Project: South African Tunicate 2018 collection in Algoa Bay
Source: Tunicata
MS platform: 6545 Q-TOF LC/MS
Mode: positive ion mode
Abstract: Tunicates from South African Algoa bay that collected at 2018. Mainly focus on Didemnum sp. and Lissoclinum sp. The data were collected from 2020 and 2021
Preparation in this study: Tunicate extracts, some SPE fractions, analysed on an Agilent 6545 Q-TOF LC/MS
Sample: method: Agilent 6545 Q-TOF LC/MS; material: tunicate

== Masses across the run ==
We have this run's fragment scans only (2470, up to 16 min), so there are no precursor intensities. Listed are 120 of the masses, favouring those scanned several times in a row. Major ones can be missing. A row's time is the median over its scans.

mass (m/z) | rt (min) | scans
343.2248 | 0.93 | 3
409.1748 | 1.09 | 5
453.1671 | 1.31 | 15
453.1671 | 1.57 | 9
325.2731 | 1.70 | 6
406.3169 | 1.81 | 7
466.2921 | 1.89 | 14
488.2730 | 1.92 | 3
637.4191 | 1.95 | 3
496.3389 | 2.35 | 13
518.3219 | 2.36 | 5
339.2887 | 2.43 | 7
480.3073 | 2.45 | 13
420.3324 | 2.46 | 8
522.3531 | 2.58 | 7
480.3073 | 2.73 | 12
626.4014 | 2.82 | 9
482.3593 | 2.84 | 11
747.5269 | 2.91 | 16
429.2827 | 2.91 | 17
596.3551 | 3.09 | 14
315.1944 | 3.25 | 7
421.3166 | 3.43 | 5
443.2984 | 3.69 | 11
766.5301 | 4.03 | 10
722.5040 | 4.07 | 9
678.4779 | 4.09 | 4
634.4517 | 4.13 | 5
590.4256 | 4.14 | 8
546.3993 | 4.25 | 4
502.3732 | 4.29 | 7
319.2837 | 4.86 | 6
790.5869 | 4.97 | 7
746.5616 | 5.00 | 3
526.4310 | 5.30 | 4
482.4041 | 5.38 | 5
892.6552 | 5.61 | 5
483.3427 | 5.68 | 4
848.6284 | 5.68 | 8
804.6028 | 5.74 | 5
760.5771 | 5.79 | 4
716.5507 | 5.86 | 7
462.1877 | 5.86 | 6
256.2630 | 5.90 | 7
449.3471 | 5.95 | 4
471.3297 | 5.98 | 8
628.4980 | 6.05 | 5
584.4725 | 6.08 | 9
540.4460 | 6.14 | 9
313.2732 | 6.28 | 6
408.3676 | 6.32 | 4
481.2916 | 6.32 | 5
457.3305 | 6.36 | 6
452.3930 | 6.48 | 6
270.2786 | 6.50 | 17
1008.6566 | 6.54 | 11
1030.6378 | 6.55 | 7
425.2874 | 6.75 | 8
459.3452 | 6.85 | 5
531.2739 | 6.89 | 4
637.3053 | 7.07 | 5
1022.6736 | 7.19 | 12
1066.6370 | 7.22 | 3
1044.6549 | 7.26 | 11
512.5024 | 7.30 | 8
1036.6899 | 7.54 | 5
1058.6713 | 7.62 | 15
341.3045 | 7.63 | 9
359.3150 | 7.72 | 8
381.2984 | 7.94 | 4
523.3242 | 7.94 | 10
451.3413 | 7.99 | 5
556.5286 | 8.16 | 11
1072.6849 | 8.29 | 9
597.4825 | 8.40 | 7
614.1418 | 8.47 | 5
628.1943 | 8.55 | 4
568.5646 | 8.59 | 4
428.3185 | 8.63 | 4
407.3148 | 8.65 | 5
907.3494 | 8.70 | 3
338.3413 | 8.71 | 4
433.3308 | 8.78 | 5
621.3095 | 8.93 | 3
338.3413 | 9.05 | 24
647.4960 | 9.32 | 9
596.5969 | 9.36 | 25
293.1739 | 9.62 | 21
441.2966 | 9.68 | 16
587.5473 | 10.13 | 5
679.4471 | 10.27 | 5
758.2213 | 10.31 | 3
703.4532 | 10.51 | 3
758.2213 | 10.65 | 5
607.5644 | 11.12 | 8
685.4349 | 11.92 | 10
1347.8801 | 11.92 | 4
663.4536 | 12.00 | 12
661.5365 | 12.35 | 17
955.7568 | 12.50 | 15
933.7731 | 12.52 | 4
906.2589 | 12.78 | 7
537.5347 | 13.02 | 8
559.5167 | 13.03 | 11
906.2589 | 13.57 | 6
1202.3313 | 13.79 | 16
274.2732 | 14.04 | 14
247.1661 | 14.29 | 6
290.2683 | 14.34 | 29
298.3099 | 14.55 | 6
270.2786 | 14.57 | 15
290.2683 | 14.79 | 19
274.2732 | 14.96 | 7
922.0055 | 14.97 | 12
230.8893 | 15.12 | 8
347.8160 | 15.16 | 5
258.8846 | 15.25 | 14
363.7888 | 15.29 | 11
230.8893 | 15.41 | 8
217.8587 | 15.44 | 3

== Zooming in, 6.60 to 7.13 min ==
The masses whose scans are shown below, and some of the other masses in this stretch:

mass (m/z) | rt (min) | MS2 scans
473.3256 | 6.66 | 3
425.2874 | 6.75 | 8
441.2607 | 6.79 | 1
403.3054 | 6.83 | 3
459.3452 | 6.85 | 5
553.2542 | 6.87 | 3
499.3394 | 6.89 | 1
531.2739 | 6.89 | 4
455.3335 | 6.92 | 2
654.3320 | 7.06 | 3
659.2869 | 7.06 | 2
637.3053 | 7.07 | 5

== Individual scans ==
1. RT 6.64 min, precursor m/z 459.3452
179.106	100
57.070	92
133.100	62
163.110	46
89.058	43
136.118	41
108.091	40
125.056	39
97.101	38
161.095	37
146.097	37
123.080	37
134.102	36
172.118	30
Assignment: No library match. No confident formula. Low-mass fragments fit 146.097 C10H12N+, 97.101 C7H13+, 57.070 C4H9+.

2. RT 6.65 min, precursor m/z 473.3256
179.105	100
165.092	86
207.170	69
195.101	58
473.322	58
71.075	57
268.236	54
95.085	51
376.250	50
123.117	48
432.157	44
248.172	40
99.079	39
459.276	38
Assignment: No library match. No confident formula. Low-mass fragments fit 165.092 C10H13O2+, 123.117 C9H15+, 95.085 C7H11+.

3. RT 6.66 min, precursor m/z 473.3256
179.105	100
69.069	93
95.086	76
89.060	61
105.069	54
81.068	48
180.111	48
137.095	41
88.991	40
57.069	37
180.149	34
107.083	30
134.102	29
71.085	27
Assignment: Fragment formulas: 137.095 C9H13O+, 105.069 C8H9+, 95.086 C7H11+. Best ion formula, uncertain: C29H45O5+.

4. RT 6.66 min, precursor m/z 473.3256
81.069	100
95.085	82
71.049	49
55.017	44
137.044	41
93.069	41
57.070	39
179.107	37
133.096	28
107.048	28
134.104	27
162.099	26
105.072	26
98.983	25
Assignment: Best ion formula, uncertain: C29H45O5+.

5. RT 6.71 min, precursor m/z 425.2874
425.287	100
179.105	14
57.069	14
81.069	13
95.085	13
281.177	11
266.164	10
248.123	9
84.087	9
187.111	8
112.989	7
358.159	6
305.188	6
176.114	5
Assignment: Composition C22H42NaO6+; not identified further. This ion alone may not settle the call.

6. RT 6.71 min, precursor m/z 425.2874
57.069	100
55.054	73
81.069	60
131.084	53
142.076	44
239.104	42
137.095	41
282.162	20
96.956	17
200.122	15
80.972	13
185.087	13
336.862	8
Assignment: Likely Triethylene glycol bis(2-ethylhexanoate), CCCCC(CC)C(=O)OCCOCCOCCOC(=O)C(CC)CCCC (C22H42O6, [M+Na]+). This ion alone may not settle the call.

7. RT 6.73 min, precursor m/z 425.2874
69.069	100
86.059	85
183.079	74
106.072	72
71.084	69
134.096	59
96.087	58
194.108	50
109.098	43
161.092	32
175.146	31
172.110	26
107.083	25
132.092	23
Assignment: Composition C22H42NaO6+; not identified further. This ion alone may not settle the call.

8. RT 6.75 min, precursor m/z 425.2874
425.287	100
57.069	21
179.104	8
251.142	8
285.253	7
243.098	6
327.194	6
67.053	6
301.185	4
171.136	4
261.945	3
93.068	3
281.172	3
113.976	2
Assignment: Composition C22H42NaO6+; not identified further. This ion alone may not settle the call.

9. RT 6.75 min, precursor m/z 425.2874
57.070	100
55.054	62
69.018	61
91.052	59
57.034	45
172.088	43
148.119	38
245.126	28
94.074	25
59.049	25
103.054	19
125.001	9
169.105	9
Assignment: Best ion formula, uncertain: C22H42NaO6+.
Ranked candidates for C22H42O6 [M+Na]+:
Span 40, CCCCCCCCCCCCCCCC(=O)OCC(O)C1OCC(O)C1O: 0.16
not listed: 0.84

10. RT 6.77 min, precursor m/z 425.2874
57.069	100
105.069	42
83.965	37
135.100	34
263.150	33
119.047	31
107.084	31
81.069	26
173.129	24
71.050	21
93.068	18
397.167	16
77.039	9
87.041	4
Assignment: Likely Triethylene glycol bis(2-ethylhexanoate), CCCCC(CC)C(=O)OCCOCCOCCOC(=O)C(CC)CCCC (C22H42O6, [M+Na]+). This ion alone may not settle the call.

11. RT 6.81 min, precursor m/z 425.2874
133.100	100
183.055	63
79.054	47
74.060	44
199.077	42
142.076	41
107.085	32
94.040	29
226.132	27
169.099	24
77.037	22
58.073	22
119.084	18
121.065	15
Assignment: Composition C22H42NaO6+; not identified further. This ion alone may not settle the call.

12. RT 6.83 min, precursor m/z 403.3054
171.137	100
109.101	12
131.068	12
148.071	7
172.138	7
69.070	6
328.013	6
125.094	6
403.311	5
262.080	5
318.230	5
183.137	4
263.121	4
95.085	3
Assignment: Comes out with scan 6, and the two masses fit one molecule, C22H42O6, as [M+Na]+ there and [M+H]+ here. Fragment formulas: 171.137 C10H19O2+, 109.101 C8H13+. [M+H]+ of C22H42O6; a weak lead is Triethylene glycol bis(2-ethylhexanoate), CCCCC(CC)C(=O)OCCOCCOCCOC(=O)C(CC)CCCC or something close to it.
Ranked candidates for C22H42O6 [M+H]+:
Triethylene glycol bis(2-ethylhexanoate), CCCCC(CC)C(=O)OCCOCCOCCOC(=O)C(CC)CCCC: 0.38
2-[2-[2-(2-ethylhexanoyloxy)ethoxy]ethoxy]ethyl octanoate, CCCCCCCC(=O)OCCOCCOCCOC(=O)C(CC)CCCC: 0.15
not listed: 0.47

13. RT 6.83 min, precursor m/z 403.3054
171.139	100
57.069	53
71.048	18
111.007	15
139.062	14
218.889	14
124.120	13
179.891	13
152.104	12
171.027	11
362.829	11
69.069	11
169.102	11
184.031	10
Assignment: Elutes with scan 6, and together they fit one molecule, C22H42O6, as [M+Na]+ there and [M+H]+ here. That would make the ion C22H43O6+.

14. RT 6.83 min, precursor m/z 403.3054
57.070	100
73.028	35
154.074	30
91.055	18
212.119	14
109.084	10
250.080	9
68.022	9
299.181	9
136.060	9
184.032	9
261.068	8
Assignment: Appears at about the same time as scan 6, and the two masses fit one molecule, C22H42O6, as [M+Na]+ there and [M+H]+ here. Fragment formulas: 73.028 C3H5O2+, 57.070 C4H9+. Likely Triethylene glycol bis(2-ethylhexanoate), CCCCC(CC)C(=O)OCCOCCOCCOC(=O)C(CC)CCCC (C22H42O6, [M+H]+). Likely class: Fatty Acyls.
Ranked candidates for C22H42O6 [M+H]+:
Triethylene glycol bis(2-ethylhexanoate), CCCCC(CC)C(=O)OCCOCCOCCOC(=O)C(CC)CCCC: 0.81
not listed: 0.19

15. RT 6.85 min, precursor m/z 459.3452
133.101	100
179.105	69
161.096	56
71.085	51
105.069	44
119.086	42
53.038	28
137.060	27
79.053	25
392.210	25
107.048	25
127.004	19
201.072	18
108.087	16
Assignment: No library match. No confident formula. Low-mass fragments fit 137.060 C8H9O2+, 133.101 C10H13+, 119.086 C9H11+, 71.085 C5H11+, 53.038 C4H5+.

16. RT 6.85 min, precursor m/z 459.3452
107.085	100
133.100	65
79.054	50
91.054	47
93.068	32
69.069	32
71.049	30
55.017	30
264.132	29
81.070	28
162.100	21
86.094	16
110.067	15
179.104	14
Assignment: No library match. No confident formula. Low-mass fragments fit 133.100 C10H13+, 107.085 C8H11+, 91.054 C7H7+, 79.054 C6H7+, 69.069 C5H9+. Often a marker: 91.054 (benzyl or tropylium); isomers are possible.

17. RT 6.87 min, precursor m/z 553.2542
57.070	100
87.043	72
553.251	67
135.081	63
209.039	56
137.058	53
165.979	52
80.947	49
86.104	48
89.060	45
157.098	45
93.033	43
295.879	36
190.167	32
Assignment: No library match. No confident formula. Low-mass fragments fit 135.081 C9H11O+, 89.060 C4H9O2+, 87.043 C4H7O2+, 57.070 C4H9+. Often a marker: 89.060 (polyethylene glycol unit); isomers are possible.

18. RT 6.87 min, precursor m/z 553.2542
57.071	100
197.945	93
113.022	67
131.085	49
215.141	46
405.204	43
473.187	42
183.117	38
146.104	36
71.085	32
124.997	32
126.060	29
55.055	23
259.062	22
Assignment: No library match. No confident formula. Low-mass fragments fit 131.085 C10H11+, 71.085 C5H11+, 57.071 C4H9+, 55.055 C4H7+.

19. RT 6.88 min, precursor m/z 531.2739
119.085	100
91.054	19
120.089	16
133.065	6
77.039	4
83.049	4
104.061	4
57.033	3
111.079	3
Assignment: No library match. No confident formula. Low-mass fragments fit 119.085 C9H11+, 91.054 C7H7+. Often a marker: 91.054 (benzyl or tropylium); isomers are possible.

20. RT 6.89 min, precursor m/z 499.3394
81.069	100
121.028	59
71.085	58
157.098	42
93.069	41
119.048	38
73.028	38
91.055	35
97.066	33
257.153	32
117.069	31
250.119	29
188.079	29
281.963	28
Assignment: Best ion formula, uncertain: C29H48NaO5+. The call may need more than this one scan.

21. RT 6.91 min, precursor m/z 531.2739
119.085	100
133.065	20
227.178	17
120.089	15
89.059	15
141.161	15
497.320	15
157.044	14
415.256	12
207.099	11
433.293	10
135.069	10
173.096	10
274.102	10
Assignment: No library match. No confident formula. Low-mass fragments fit 119.085 C9H11+, 89.059 C4H9O2+.

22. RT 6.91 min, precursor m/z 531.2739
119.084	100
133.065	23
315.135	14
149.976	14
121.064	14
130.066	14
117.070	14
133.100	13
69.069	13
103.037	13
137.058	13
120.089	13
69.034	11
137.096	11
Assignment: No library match. No confident formula. Low-mass fragments fit 137.096 C9H13O+, 130.066 C9H8N+, 117.070 C9H9+, 69.034 C4H5O+.

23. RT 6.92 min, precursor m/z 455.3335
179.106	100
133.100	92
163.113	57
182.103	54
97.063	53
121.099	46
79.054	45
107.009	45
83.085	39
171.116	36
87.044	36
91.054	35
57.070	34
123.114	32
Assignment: Best ion formula, uncertain: C24H48NaO6+. This scan alone may not settle the call.
Ranked candidates for C24H48O6 [M+Na]+:
3-(2,3-Dihydroxypropoxy)-2-hydroxypropyl stearate, CCCCCCCCCCCCCCCCCC(=O)OCC(O)COCC(O)CO: 0.09
2-(hydroxymethyl)-6-(16-methylheptadecoxy)oxane-3,4,5-triol, CC(C)CCCCCCCCCCCCCCCOC1OC(CO)C(O)C(O)C1O: 0.04
not listed: 0.87

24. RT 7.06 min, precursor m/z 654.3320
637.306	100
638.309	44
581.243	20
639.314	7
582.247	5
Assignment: Likely formula C33H50O8P2 ([M+NH4]+, ion C33H54NO8P2+). This scan alone may not settle the call.
Ranked candidates for C33H50O8P2 [M+NH4]+:
CC(C)(C)c1ccc(OP2(=O)OCC3(CO2)COP(=O)(Oc2ccc(C(C)(C)C)cc2C(C)(C)C)OC3)c(C(C)(C)C)c1: 0.29
not listed: 0.71

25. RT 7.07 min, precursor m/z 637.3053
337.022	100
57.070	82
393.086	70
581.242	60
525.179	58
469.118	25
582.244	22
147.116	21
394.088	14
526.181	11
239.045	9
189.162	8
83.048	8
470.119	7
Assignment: Appears at about the same time as scan 24, and together they fit one molecule, C33H50O8P2, as [M+NH4]+ there and [M+H]+ here. That would make the ion C33H51O8P2+.

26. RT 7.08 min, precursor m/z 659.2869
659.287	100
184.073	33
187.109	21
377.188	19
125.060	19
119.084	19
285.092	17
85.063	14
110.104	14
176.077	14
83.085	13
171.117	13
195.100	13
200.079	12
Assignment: Elutes with scan 24, and together they fit one molecule, C33H50O8P2, as [M+NH4]+ there and [M+Na]+ here. Without that clue: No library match. No confident formula. Low-mass fragments fit 171.117 C13H15+, 125.060 C7H9O2+, 83.085 C6H11+.

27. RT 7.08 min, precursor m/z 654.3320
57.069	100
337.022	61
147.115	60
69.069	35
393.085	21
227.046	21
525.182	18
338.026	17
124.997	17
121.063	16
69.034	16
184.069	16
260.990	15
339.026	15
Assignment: Best ion formula, uncertain: C23H49N7NaO13+. This ion alone may not settle the call.

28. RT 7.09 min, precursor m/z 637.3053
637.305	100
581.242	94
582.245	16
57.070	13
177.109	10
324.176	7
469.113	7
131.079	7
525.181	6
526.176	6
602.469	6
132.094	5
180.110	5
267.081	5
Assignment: Appears at about the same time as scan 24, and together they fit one molecule, C33H50O8P2, as [M+NH4]+ there and [M+H]+ here. Going by this scan only: Best ion formula, uncertain: C23H46N6NaO13+. This scan alone may not settle the call.

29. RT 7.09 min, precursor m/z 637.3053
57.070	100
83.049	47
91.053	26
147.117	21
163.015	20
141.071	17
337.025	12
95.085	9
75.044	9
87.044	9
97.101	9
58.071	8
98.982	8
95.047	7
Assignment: Appears at about the same time as scan 24, and the two masses fit one molecule, C33H50O8P2, as [M+NH4]+ there and [M+H]+ here. From this scan alone: [M+Na]+ of C23H46N6O13; probably Neomycin, NCC1OC(OC2C(CO)OC(OC3C(O)C(N)CC(N)C3OC3OC(CN)C(O)C(O)C3N)C2O)C(N)C(O)C1O or a near isomer. This scan alone may not settle the call.
Ranked candidates for C23H46N6O13 [M+Na]+:
Neomycin, NCC1OC(OC2C(CO)OC(OC3C(O)C(N)CC(N)C3OC3OC(CN)C(O)C(O)C3N)C2O)C(N)C(O)C1O: 0.45
NCC1OC(OC2C(CO)OC(OC3C(O)C(N)CC(N)C3OC3OC(CN)C(O)C(O)C3N)C2O)C(N)(O)CC1O: 0.04
not listed: 0.51

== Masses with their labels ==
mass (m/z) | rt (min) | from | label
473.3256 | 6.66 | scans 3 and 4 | tentatively C29H45O5+
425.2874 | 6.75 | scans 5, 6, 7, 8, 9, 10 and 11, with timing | probably [M+Na]+ of the molecule that gives 403.3054 (likely Triethylene glycol bis(2-ethylhexanoate)), usually a lab contaminant
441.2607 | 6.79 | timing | probably [M+K]+ of the molecule that gives 403.3054 (likely Triethylene glycol bis(2-ethylhexanoate)), usually a lab contaminant
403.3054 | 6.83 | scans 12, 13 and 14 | likely Triethylene glycol bis(2-ethylhexanoate), C22H42O6 [M+H]+, usually a lab contaminant
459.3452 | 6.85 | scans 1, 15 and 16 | unknown
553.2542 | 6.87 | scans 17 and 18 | unknown
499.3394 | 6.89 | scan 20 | tentatively C29H48NaO5+
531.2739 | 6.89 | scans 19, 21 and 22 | unknown
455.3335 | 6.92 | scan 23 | tentatively C24H48NaO6+
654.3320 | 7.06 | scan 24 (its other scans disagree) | probably C33H50O8P2 [M+NH4]+
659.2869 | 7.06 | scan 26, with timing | probably [M+2Na-H]+ of the molecule that gives 637.3053 (likely Neomycin or an isomer)
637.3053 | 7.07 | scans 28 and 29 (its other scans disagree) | likely Neomycin or an isomer, C23H46N6O13 [M+Na]+

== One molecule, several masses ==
- At 6.83 min, 3 masses probably come from one molecule, likely Triethylene glycol bis(2-ethylhexanoate) (C22H42O6), usually a lab contaminant: 403.3054 [M+H]+, 425.2874 [M+Na]+ and 441.2607 [M+K]+.
- At 7.07 min, 2 masses probably come from one molecule, likely Neomycin or an isomer (C23H46N6O13): 637.3053 [M+Na]+ and 659.2869 [M+2Na-H]+.